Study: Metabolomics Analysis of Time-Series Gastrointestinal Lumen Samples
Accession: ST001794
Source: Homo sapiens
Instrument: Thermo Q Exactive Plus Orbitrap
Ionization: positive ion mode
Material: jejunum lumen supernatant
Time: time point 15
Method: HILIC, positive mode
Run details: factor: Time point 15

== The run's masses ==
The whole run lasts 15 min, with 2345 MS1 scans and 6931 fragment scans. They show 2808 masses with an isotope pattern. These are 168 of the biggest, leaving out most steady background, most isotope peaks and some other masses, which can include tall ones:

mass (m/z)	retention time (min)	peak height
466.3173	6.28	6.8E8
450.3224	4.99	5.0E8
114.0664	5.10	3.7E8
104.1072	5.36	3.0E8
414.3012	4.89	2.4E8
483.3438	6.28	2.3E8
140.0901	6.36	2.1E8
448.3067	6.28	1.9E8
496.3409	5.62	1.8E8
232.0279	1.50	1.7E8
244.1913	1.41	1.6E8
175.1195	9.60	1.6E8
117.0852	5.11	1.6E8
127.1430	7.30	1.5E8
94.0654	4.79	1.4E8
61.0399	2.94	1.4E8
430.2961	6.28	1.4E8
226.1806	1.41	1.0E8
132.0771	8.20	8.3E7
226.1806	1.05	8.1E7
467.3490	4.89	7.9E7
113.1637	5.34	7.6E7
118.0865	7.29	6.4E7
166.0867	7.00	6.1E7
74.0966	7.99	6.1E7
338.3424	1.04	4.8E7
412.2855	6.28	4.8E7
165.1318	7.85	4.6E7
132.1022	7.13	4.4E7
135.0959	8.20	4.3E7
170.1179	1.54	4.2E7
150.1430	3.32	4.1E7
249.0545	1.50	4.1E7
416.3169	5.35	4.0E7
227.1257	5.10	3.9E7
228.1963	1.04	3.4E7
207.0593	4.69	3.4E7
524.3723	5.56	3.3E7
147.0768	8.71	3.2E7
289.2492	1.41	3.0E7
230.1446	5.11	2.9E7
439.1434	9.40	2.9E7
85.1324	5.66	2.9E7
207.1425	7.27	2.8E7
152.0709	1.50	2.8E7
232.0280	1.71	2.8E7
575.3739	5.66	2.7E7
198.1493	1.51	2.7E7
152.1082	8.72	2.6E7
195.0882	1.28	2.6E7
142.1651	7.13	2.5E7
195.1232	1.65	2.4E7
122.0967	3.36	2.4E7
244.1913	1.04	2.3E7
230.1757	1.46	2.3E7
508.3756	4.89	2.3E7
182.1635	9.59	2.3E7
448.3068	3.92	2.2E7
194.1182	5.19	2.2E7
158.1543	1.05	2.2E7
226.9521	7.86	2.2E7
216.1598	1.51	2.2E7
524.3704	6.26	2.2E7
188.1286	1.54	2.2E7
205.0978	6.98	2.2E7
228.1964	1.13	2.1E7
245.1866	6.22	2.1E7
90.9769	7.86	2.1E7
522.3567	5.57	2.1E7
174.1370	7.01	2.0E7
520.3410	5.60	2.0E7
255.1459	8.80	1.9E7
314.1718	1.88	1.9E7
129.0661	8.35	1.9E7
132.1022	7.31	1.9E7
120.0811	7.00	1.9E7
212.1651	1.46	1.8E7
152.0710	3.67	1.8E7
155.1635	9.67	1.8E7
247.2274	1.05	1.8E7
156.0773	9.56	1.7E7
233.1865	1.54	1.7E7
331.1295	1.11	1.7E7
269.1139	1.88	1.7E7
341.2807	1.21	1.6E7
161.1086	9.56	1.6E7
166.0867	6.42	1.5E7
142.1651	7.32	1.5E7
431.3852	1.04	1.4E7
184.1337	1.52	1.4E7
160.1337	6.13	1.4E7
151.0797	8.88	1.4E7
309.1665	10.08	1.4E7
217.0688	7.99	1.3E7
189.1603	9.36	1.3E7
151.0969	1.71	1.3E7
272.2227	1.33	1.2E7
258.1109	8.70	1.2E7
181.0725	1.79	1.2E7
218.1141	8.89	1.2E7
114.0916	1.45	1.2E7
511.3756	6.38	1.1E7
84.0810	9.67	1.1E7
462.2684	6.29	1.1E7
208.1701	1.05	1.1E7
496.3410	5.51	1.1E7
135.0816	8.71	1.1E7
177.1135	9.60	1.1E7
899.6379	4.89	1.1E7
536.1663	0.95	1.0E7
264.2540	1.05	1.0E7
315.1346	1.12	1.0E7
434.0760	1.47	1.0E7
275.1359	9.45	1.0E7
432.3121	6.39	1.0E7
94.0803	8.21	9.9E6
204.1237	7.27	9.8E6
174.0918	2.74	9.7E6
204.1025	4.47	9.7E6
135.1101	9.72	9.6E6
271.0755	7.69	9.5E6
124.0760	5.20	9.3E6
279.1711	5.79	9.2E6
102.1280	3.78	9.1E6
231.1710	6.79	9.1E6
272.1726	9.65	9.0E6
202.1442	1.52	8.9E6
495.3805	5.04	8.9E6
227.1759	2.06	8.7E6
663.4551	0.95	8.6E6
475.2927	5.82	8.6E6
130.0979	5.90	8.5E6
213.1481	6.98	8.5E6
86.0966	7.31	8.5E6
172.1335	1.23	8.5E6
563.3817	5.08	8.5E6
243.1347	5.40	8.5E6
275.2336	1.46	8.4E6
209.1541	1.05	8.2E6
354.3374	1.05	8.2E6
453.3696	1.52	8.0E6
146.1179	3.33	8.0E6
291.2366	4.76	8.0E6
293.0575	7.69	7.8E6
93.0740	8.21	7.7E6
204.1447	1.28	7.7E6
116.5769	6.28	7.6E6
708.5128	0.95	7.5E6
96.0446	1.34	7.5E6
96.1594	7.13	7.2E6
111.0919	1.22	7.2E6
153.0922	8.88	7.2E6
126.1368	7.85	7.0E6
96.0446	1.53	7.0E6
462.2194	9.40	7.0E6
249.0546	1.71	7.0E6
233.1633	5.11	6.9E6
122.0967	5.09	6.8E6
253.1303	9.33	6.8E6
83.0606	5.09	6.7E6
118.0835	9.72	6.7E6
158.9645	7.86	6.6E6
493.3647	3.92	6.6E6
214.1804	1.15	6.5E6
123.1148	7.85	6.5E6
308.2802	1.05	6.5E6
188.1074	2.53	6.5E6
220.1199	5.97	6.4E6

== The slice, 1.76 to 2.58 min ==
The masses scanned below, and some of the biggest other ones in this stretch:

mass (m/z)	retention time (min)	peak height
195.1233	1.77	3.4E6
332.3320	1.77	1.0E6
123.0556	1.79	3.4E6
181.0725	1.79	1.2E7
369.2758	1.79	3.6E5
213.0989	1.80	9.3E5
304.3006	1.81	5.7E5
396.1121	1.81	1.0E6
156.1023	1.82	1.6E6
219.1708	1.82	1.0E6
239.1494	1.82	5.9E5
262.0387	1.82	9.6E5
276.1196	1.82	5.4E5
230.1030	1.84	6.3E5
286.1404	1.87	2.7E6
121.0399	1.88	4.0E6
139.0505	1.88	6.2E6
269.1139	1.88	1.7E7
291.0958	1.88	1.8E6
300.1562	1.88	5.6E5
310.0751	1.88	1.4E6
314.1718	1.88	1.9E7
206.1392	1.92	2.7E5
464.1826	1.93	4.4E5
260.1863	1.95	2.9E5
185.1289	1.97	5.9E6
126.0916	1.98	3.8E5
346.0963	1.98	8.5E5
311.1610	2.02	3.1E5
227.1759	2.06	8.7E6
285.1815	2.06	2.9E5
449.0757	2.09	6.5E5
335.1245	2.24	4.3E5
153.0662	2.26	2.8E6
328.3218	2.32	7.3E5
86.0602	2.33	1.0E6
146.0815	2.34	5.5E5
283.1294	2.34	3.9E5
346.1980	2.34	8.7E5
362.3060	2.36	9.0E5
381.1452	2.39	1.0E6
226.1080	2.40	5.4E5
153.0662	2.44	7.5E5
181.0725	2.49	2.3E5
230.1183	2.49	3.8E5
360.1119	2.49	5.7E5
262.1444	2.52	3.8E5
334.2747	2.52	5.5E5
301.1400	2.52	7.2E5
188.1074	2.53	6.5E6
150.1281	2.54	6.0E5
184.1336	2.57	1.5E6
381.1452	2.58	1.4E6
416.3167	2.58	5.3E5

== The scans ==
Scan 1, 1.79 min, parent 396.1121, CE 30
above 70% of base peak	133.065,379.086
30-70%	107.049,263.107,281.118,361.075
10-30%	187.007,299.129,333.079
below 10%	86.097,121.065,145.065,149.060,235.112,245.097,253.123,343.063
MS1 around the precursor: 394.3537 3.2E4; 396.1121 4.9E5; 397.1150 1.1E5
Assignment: The ion is C18H22NO7S+. Estimated probability 0.99.
Peak assignments: 107.049: C7H7O+; 133.065: C9H9O+; 145.065: C10H9O+; 149.060: C9H9O2+; 187.007: C7H7O4S+; 235.112: C17H15O+; 253.123: C17H17O2+ (loss of CH5NO5S); 299.129: C18H19O4+ (loss of H3NO3S); 333.079: C17H17O5S+ (loss of CH5NO2); 361.075: C18H17O6S+ (loss of H2O + NH3); 379.086: C18H19O7S+ (loss of NH3)

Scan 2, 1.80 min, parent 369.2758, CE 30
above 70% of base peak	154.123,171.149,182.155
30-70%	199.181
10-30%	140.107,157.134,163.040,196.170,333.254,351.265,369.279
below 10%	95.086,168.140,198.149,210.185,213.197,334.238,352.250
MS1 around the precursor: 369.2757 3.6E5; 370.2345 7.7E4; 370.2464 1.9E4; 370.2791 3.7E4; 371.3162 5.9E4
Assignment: Ion C20H37N2O4+, likely [M+H]+ of C20H36N2O4; structure open. Estimated probability 0.87.
Chance of each structure for C20H36N2O4 [M+H]+: NCC1(CC(=O)OCCOC(=O)CC2(CN)CCCCC2)CCCCC1 (0.21); NC(=O)CC1(CNC(=O)CCCCCCCCCC(=O)O)CCCCC1 (in silico) (0.04); none of these (0.75)
Peak assignments: 95.086: C7H11+; 140.107: C8H14NO+; 154.123: C9H16NO+; 157.134: C8H17N2O+; 163.040: C9H7O3+; 168.140: C10H18NO+; 171.149: C9H19N2O+ (loss of C11H18O3); 182.155: C11H20NO+ (loss of C9H17NO3); 196.170: C12H22NO+ (loss of C8H15NO3); 198.149: C11H20NO2+ (loss of C9H17NO2); 199.181: C11H23N2O+ (loss of C9H14O3); 210.185: C13H24NO+ (loss of C7H13NO3); 213.197: C12H25N2O+ (loss of C8H12O3); 333.254: C20H33N2O2+ (loss of 2 H2O); 334.238: C20H32NO3+ (loss of H2O + NH3); 351.265: C20H35N2O3+ (loss of H2O); 369.279: C20H37N2O4+ (precursor)

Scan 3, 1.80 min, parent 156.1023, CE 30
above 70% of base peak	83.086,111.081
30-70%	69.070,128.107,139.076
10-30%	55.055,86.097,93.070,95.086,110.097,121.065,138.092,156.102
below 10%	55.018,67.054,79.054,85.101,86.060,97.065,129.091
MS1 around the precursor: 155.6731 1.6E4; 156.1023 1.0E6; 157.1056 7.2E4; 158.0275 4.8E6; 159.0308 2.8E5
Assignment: The ion is C8H14NO2+. Estimated probability 1.00.
Peak assignments: 55.018: C3H3O+ (loss of C5H11NO); 55.055: C4H7+ (loss of C4H7NO2); 67.054: C5H7+ (loss of C3H7NO2); 69.070: C5H9+ (loss of C3H5NO2); 79.054: C6H7+ (loss of C2H7NO2); 83.086: C6H11+ (loss of C2H3NO2); 85.101: C6H13+ (loss of C2HNO2); 86.097: C5H12N+ (loss of C3H2O2); 93.070: C7H9+ (loss of CH5NO2); 95.086: C7H11+ (loss of CH3NO2); 97.065: C6H9O+ (loss of C2H5NO); 110.097: C7H12N+ (loss of CH2O2); 111.081: C7H11O+ (loss of CH3NO); 121.065: C8H9O+ (loss of H2O + NH3); 128.107: C7H14NO+ (loss of CO); 138.092: C8H12NO+ (loss of H2O); 139.076: C8H11O2+ (loss of NH3); 156.102: C8H14NO2+ (precursor)

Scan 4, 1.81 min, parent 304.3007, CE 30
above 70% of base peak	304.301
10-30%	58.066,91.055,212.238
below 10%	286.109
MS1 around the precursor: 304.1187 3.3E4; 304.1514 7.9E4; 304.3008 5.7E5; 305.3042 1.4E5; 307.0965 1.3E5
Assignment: The ion is C21H38N+. Estimated probability 1.00. Class: Benzene and substituted derivatives.
Peak assignments: 58.066: C3H8N+; 91.055: C7H7+; 212.238: C14H30N+ (loss of C7H8); 304.301: C21H38N+ (precursor)

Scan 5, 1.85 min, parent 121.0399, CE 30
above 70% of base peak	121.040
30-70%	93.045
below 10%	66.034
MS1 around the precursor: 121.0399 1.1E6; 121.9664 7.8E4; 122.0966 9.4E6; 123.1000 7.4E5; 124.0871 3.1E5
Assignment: The ion is C6H5N2O+. Estimated probability 1.00.
Chance of each structure for C6H4N2O [M+H]+: 2-formylpyrrole-1-carbonitrile, N#Cn1cccc1C=O (0.04); pyrrolo[1,2-a]imidazol-5-one, O=C1C=Cc2nccn21 (0.04); 5-formyl-1H-pyrrole-2-carbonitrile, N#Cc1ccc(C=O)[nH]1 (0.04); none of these (0.88)
Peak assignments: 66.034: C4H4N+ (loss of C2HNO); 93.045: C5H5N2+ (loss of CO); 121.040: C6H5N2O+ (precursor)

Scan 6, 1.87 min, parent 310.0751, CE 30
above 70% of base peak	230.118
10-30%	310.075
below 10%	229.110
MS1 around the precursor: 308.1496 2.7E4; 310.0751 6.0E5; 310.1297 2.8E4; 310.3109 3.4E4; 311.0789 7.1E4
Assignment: Precursor loses SO3 to 230.118. Tentative formulas, best first: C14H16NO5S+, score 0.81. Top candidate: [M+H]+ of C14H15NO5S. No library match.

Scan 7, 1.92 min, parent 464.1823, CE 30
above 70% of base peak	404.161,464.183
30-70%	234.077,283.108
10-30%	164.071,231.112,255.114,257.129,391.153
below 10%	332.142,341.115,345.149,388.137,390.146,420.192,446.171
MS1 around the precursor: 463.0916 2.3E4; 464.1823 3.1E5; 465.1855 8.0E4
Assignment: Ion C25H26N3O6+, likely [M+H]+ of C25H25N3O6; structure open. Estimated probability 0.98. Class: Tetrapyrroles and derivatives.
Peak assignments: 164.071: C9H10NO2+; 234.077: C12H12NO4+; 255.114: C15H15N2O2+; 257.129: C15H17N2O2+; 283.108: C16H15N2O3+ (loss of C9H11NO3); 341.115: C18H17N2O5+ (loss of C7H9NO); 345.149: C23H21O3+ (loss of C2H5N3O3); 391.153: C22H21N3O4+•; 404.161: C23H22N3O4+ (loss of C2H4O2); 420.192: C24H26N3O4+ (loss of CO2); 446.171: C25H24N3O5+ (loss of H2O); 464.183: C25H26N3O6+ (precursor)

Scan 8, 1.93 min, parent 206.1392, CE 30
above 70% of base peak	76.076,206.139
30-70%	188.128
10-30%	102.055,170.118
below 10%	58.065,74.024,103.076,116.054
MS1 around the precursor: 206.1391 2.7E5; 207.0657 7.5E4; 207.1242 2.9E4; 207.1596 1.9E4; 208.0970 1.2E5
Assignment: C9H19NO4, seen as [M+H]+. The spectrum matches Dexpanthenol, CC(C)(CO)C(O)C(=O)NCCCO (MSI level 2). Belongs to Lipids and lipid-like molecules / Fatty Acyls.
Peak assignments: 58.065: C3H8N+ (loss of C6H12O4); 74.024: C2H4NO2+ (loss of C7H16O2); 76.076: C3H10NO+ (loss of C6H10O3); 102.055: C4H8NO2+ (loss of C5H12O2); 103.076: C5H11O2+ (loss of C4H9NO2); 170.118: C9H16NO2+ (loss of 2 H2O); 188.128: C9H18NO3+ (loss of H2O); 206.139: C9H20NO4+ (precursor)

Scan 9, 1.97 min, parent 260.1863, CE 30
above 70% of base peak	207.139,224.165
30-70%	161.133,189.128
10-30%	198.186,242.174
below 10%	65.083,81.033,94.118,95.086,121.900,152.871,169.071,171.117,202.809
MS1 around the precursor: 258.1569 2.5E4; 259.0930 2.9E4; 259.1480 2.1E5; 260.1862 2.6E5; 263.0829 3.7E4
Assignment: The ion is C13H26NO4+. Estimated probability 0.97.
Peak assignments: 81.033: C5H5O+; 95.086: C7H11+ (loss of C6H15NO4); 161.133: C12H17+; 171.117: C13H15+; 189.128: C13H17O+; 198.186: C12H24NO+ (loss of CH2O3); 207.139: C13H19O2+ (loss of 2 H2O + NH3); 224.165: C13H22NO2+ (loss of 2 H2O)

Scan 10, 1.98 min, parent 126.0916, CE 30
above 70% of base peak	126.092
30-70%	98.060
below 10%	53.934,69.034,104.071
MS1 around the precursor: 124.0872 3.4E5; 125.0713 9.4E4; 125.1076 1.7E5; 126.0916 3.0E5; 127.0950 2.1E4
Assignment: The ion is C7H12NO+. Possibly formed in the source. Estimated probability 0.99.
Peak assignments: 69.034: C4H5O+ (loss of C3H7N); 98.060: C5H8NO+ (loss of C2H4); 126.092: C7H12NO+ (precursor)

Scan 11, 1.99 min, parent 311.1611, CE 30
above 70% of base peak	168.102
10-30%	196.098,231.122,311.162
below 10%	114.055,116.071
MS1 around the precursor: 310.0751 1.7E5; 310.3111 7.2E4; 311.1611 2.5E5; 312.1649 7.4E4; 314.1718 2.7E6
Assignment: Ion C15H23N2O5+, likely [M+H]+ of C15H22N2O5; structure open. Estimated probability 0.88. Class: Carboxylic acids and derivatives.
Peak assignments: 114.055: C5H8NO2+ (loss of C10H15NO3); 116.071: C5H10NO2+ (loss of C10H13NO3); 168.102: C9H14NO2+ (loss of C6H9NO3); 196.098: C10H14NO3+ (loss of C5H9NO2); 311.162: C15H23N2O5+ (precursor)

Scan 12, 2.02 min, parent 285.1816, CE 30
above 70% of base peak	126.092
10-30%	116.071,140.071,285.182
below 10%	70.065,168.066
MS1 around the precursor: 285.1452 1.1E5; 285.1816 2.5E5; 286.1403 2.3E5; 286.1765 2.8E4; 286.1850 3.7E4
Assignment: The ion is C14H25N2O4+. Estimated probability 0.97.
Peak assignments: 70.065: C4H8N+; 116.071: C5H10NO2+ (loss of C9H15NO2); 126.092: C7H12NO+ (loss of C7H13NO3); 140.071: C7H10NO2+ (loss of C7H15NO2); 168.066: C8H10NO3+ (loss of C6H15NO); 285.182: C14H25N2O4+ (precursor)

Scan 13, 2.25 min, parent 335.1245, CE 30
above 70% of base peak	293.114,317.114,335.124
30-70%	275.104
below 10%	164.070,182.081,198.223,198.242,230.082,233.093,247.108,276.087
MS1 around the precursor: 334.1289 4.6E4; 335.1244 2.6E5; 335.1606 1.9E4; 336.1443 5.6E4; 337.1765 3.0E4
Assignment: The ion is C16H19N2O6+. Estimated probability 0.99.
Peak assignments: 164.070: C9H10NO2+ (loss of C7H9NO4); 182.081: C9H12NO3+ (loss of C7H7NO3); 233.093: C12H13N2O3+ (loss of C4H6O3); 247.108: C13H15N2O3+ (loss of C3H4O3); 275.104: C14H15N2O4+ (loss of C2H4O2); 276.087: C14H14NO5+ (loss of C2H5NO); 293.114: C14H17N2O5+ (loss of C2H2O); 317.114: C16H17N2O5+ (loss of H2O); 335.124: C16H19N2O6+ (precursor)

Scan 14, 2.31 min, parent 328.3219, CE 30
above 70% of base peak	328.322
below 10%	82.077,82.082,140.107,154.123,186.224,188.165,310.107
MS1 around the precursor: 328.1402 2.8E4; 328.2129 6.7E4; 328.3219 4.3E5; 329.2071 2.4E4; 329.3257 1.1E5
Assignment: The ion is C20H42NO2+. Estimated probability 0.95.
Peak assignments: 140.107: C8H14NO+; 154.123: C9H16NO+; 188.165: C10H22NO2+ (loss of C10H20); 328.322: C20H42NO2+ (precursor)

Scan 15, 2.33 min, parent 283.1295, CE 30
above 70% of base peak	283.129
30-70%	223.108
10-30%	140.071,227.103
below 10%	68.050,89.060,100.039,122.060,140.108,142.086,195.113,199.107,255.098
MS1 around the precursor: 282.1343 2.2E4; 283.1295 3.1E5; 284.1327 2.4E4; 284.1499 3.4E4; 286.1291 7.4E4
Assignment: The ion is C13H19N2O5+. Estimated probability 0.98. Class: Carboxylic acids and derivatives.
Peak assignments: 68.050: C4H6N+; 89.060: C4H9O2+ (loss of C9H10N2O3); 100.039: C4H6NO2+ (loss of C9H13NO3); 122.060: C7H8NO+ (loss of C6H11NO4); 140.071: C7H10NO2+ (loss of C6H9NO3); 140.108: C8H14NO+ (loss of C5H5NO4); 142.086: C7H12NO2+ (loss of C6H7NO3); 195.113: C10H15N2O2+ (loss of C3H4O3); 223.108: C11H15N2O3+ (loss of C2H4O2); 227.103: C10H15N2O4+ (loss of C3H4O); 255.098: C11H15N2O5+ (loss of C2H4); 283.129: C13H19N2O5+ (precursor)

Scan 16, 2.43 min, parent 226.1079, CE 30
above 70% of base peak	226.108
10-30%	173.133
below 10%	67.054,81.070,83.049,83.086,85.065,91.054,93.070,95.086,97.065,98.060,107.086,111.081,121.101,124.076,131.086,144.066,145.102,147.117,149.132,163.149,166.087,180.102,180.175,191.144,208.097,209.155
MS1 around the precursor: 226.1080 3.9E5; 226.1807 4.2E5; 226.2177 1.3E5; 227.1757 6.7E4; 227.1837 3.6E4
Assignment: The ion is C11H16NO4+. Estimated probability 0.92. The spectrum may be mixed.
Peak assignments: 67.054: C5H7+ (loss of C6H9NO4); 81.070: C6H9+ (loss of C5H7NO4); 83.049: C5H7O+ (loss of C6H9NO3); 83.086: C6H11+ (loss of C5H5NO4); 85.065: C5H9O+ (loss of C6H7NO3); 91.054: C7H7+ (loss of C4H9NO4); 93.070: C7H9+ (loss of C4H7NO4); 95.086: C7H11+ (loss of C4H5NO4); 97.065: C6H9O+ (loss of C5H7NO3); 98.060: C5H8NO+ (loss of C6H8O3); 107.086: C8H11+ (loss of C3H5NO4); 111.081: C7H11O+ (loss of C4H5NO3); 121.101: C9H13+ (loss of C2H3NO4); 124.076: C7H10NO+ (loss of C4H6O3); 131.086: C10H11+ (loss of CH5NO4); 144.066: C6H10NO3+ (loss of C5H6O); 166.087: C9H12NO2+ (loss of C2H4O2); 180.102: C10H14NO2+ (loss of CH2O2); 208.097: C11H14NO3+ (loss of H2O); 226.108: C11H16NO4+ (precursor)

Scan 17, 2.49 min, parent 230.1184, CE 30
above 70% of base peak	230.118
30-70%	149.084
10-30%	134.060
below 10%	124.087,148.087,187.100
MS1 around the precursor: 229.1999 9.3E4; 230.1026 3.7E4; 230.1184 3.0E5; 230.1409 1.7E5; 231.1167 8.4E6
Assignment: Ion formula probably C14H16NO2+. Estimated probability 0.73.
Peak assignments: 134.060: C8H8NO+ (loss of C6H8O); 149.084: C9H11NO+•; 230.118: C14H16NO2+ (precursor)

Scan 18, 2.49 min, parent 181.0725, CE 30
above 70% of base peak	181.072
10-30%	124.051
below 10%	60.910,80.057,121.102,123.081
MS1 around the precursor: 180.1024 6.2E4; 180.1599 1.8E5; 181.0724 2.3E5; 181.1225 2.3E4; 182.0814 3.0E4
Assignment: Ion C7H9N4O2+, likely [M+H]+ of C7H8N4O2; structure open. Estimated probability 0.97.
Chance of each structure for C7H8N4O2 [M+H]+: Theophylline, Cn1c(=O)c2[nH]cnc2n(C)c1=O (0.21); Paraxanthine, Cn1c(O)nc2ncn(C)c2c1=O (0.04); none of these (0.75)
Peak assignments: 124.051: C5H6N3O+ (loss of C2H3NO); 181.072: C7H9N4O2+ (precursor)

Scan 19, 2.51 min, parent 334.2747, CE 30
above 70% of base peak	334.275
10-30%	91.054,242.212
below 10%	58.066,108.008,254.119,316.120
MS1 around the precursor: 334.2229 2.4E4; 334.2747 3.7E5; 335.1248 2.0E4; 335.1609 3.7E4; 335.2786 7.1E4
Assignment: Ion C21H36NO2+, likely [M]+ of C21H36NO2; structure open. Estimated probability 0.98.
Chance of each structure for C21H36NO2 [M]+: C[N+](C)(CCCCCCCCCCCC(=O)O)Cc1ccccc1 (in silico) (0.20); none of these (0.80)
Peak assignments: 58.066: C3H8N+; 91.054: C7H7+; 242.212: C14H28NO2+ (loss of C7H8); 334.275: C21H36NO2+ (precursor)

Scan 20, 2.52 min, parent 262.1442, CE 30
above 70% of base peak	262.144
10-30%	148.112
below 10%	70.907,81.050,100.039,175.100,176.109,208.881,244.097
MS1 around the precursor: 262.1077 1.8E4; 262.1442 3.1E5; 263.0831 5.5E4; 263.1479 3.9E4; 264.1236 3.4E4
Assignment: The ion is C15H20NO3+. Estimated probability 0.96.
Peak assignments: 100.039: C4H6NO2+ (loss of C11H14O); 148.112: C10H14N+ (loss of C5H6O3); 175.100: C11H13NO+•; 262.144: C15H20NO3+ (precursor)

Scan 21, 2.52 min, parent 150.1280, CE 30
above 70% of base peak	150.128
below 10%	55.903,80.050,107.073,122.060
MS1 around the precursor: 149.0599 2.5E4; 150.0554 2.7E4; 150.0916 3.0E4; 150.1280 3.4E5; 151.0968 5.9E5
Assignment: The ion is C10H16N+. Estimated probability 1.00. Class: Pyridines and derivatives.
Chance of each structure for C10H16N [M]+: 1-pentylpyridin-1-ium, CCCCC[n+]1ccccc1 (0.16); 1-(3-methylbutyl)pyridin-1-ium, CC(C)CC[n+]1ccccc1 (0.10); none of these (0.74)
Peak assignments: 80.050: C5H6N+ (loss of C5H10); 107.073: C7H9N+•; 150.128: C10H16N+ (precursor)

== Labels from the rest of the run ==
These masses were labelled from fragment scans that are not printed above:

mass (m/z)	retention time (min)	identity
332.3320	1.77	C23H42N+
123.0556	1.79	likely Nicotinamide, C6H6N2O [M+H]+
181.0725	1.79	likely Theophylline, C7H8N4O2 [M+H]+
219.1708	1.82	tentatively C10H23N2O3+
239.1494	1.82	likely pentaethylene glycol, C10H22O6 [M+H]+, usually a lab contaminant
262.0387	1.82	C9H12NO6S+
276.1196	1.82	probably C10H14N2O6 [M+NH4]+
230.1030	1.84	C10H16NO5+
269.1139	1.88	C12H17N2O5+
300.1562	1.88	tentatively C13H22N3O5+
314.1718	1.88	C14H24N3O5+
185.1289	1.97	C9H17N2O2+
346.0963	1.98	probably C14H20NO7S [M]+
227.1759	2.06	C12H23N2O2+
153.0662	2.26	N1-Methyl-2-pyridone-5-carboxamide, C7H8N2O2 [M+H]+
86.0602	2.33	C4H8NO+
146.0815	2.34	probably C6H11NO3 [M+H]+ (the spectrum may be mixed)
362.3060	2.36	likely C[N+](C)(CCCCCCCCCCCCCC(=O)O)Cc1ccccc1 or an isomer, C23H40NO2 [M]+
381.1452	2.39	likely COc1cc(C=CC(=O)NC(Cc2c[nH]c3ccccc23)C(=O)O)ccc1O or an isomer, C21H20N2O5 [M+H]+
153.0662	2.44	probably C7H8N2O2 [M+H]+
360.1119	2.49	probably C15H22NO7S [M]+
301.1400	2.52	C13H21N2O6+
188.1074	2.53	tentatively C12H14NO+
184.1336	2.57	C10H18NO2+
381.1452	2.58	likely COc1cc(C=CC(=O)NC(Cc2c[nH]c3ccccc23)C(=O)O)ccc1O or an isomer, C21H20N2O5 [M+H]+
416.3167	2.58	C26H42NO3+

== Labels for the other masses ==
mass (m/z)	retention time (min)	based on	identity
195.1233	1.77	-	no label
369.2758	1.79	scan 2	probably C20H36N2O4 [M+H]+
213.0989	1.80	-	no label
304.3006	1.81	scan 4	C21H38N+
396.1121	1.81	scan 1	C18H22NO7S+
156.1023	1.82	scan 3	C8H14NO2+
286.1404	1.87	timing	probably [M+NH4]+ of the molecule that gives 269.1139 (C12H16N2O5)
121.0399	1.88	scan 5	C6H5N2O+
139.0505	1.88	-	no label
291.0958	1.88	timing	probably [M+Na]+ of the molecule that gives 269.1139 (C12H16N2O5)
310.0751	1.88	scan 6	no label
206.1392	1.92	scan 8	putatively Dexpanthenol, C9H19NO4 [M+H]+
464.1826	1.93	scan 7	probably C25H25N3O6 [M+H]+
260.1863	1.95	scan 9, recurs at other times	C13H26NO4+ (perhaps background, or a peak's tail)
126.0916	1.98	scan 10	C7H12NO+
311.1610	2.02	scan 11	probably C15H22N2O5 [M+H]+
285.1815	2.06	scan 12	C14H25N2O4+
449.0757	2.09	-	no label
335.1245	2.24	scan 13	C16H19N2O6+
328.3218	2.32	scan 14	C20H42NO2+
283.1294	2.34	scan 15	C13H19N2O5+
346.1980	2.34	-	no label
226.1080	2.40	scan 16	C11H16NO4+ (the spectrum may be mixed)
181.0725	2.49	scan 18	probably C7H8N4O2 [M+H]+
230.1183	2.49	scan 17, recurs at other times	tentatively C14H16NO2+ (perhaps background, or a peak's tail)
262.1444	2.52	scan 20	C15H20NO3+
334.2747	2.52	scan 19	probably C21H36NO2 [M]+
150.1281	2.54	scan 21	C10H16N+

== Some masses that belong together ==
- At 1.88 min, 3 masses probably come from one molecule, C12H16N2O5: 269.1139 [M+H]+, 291.0958 [M+Na]+ and 286.1404 [M+NH4]+.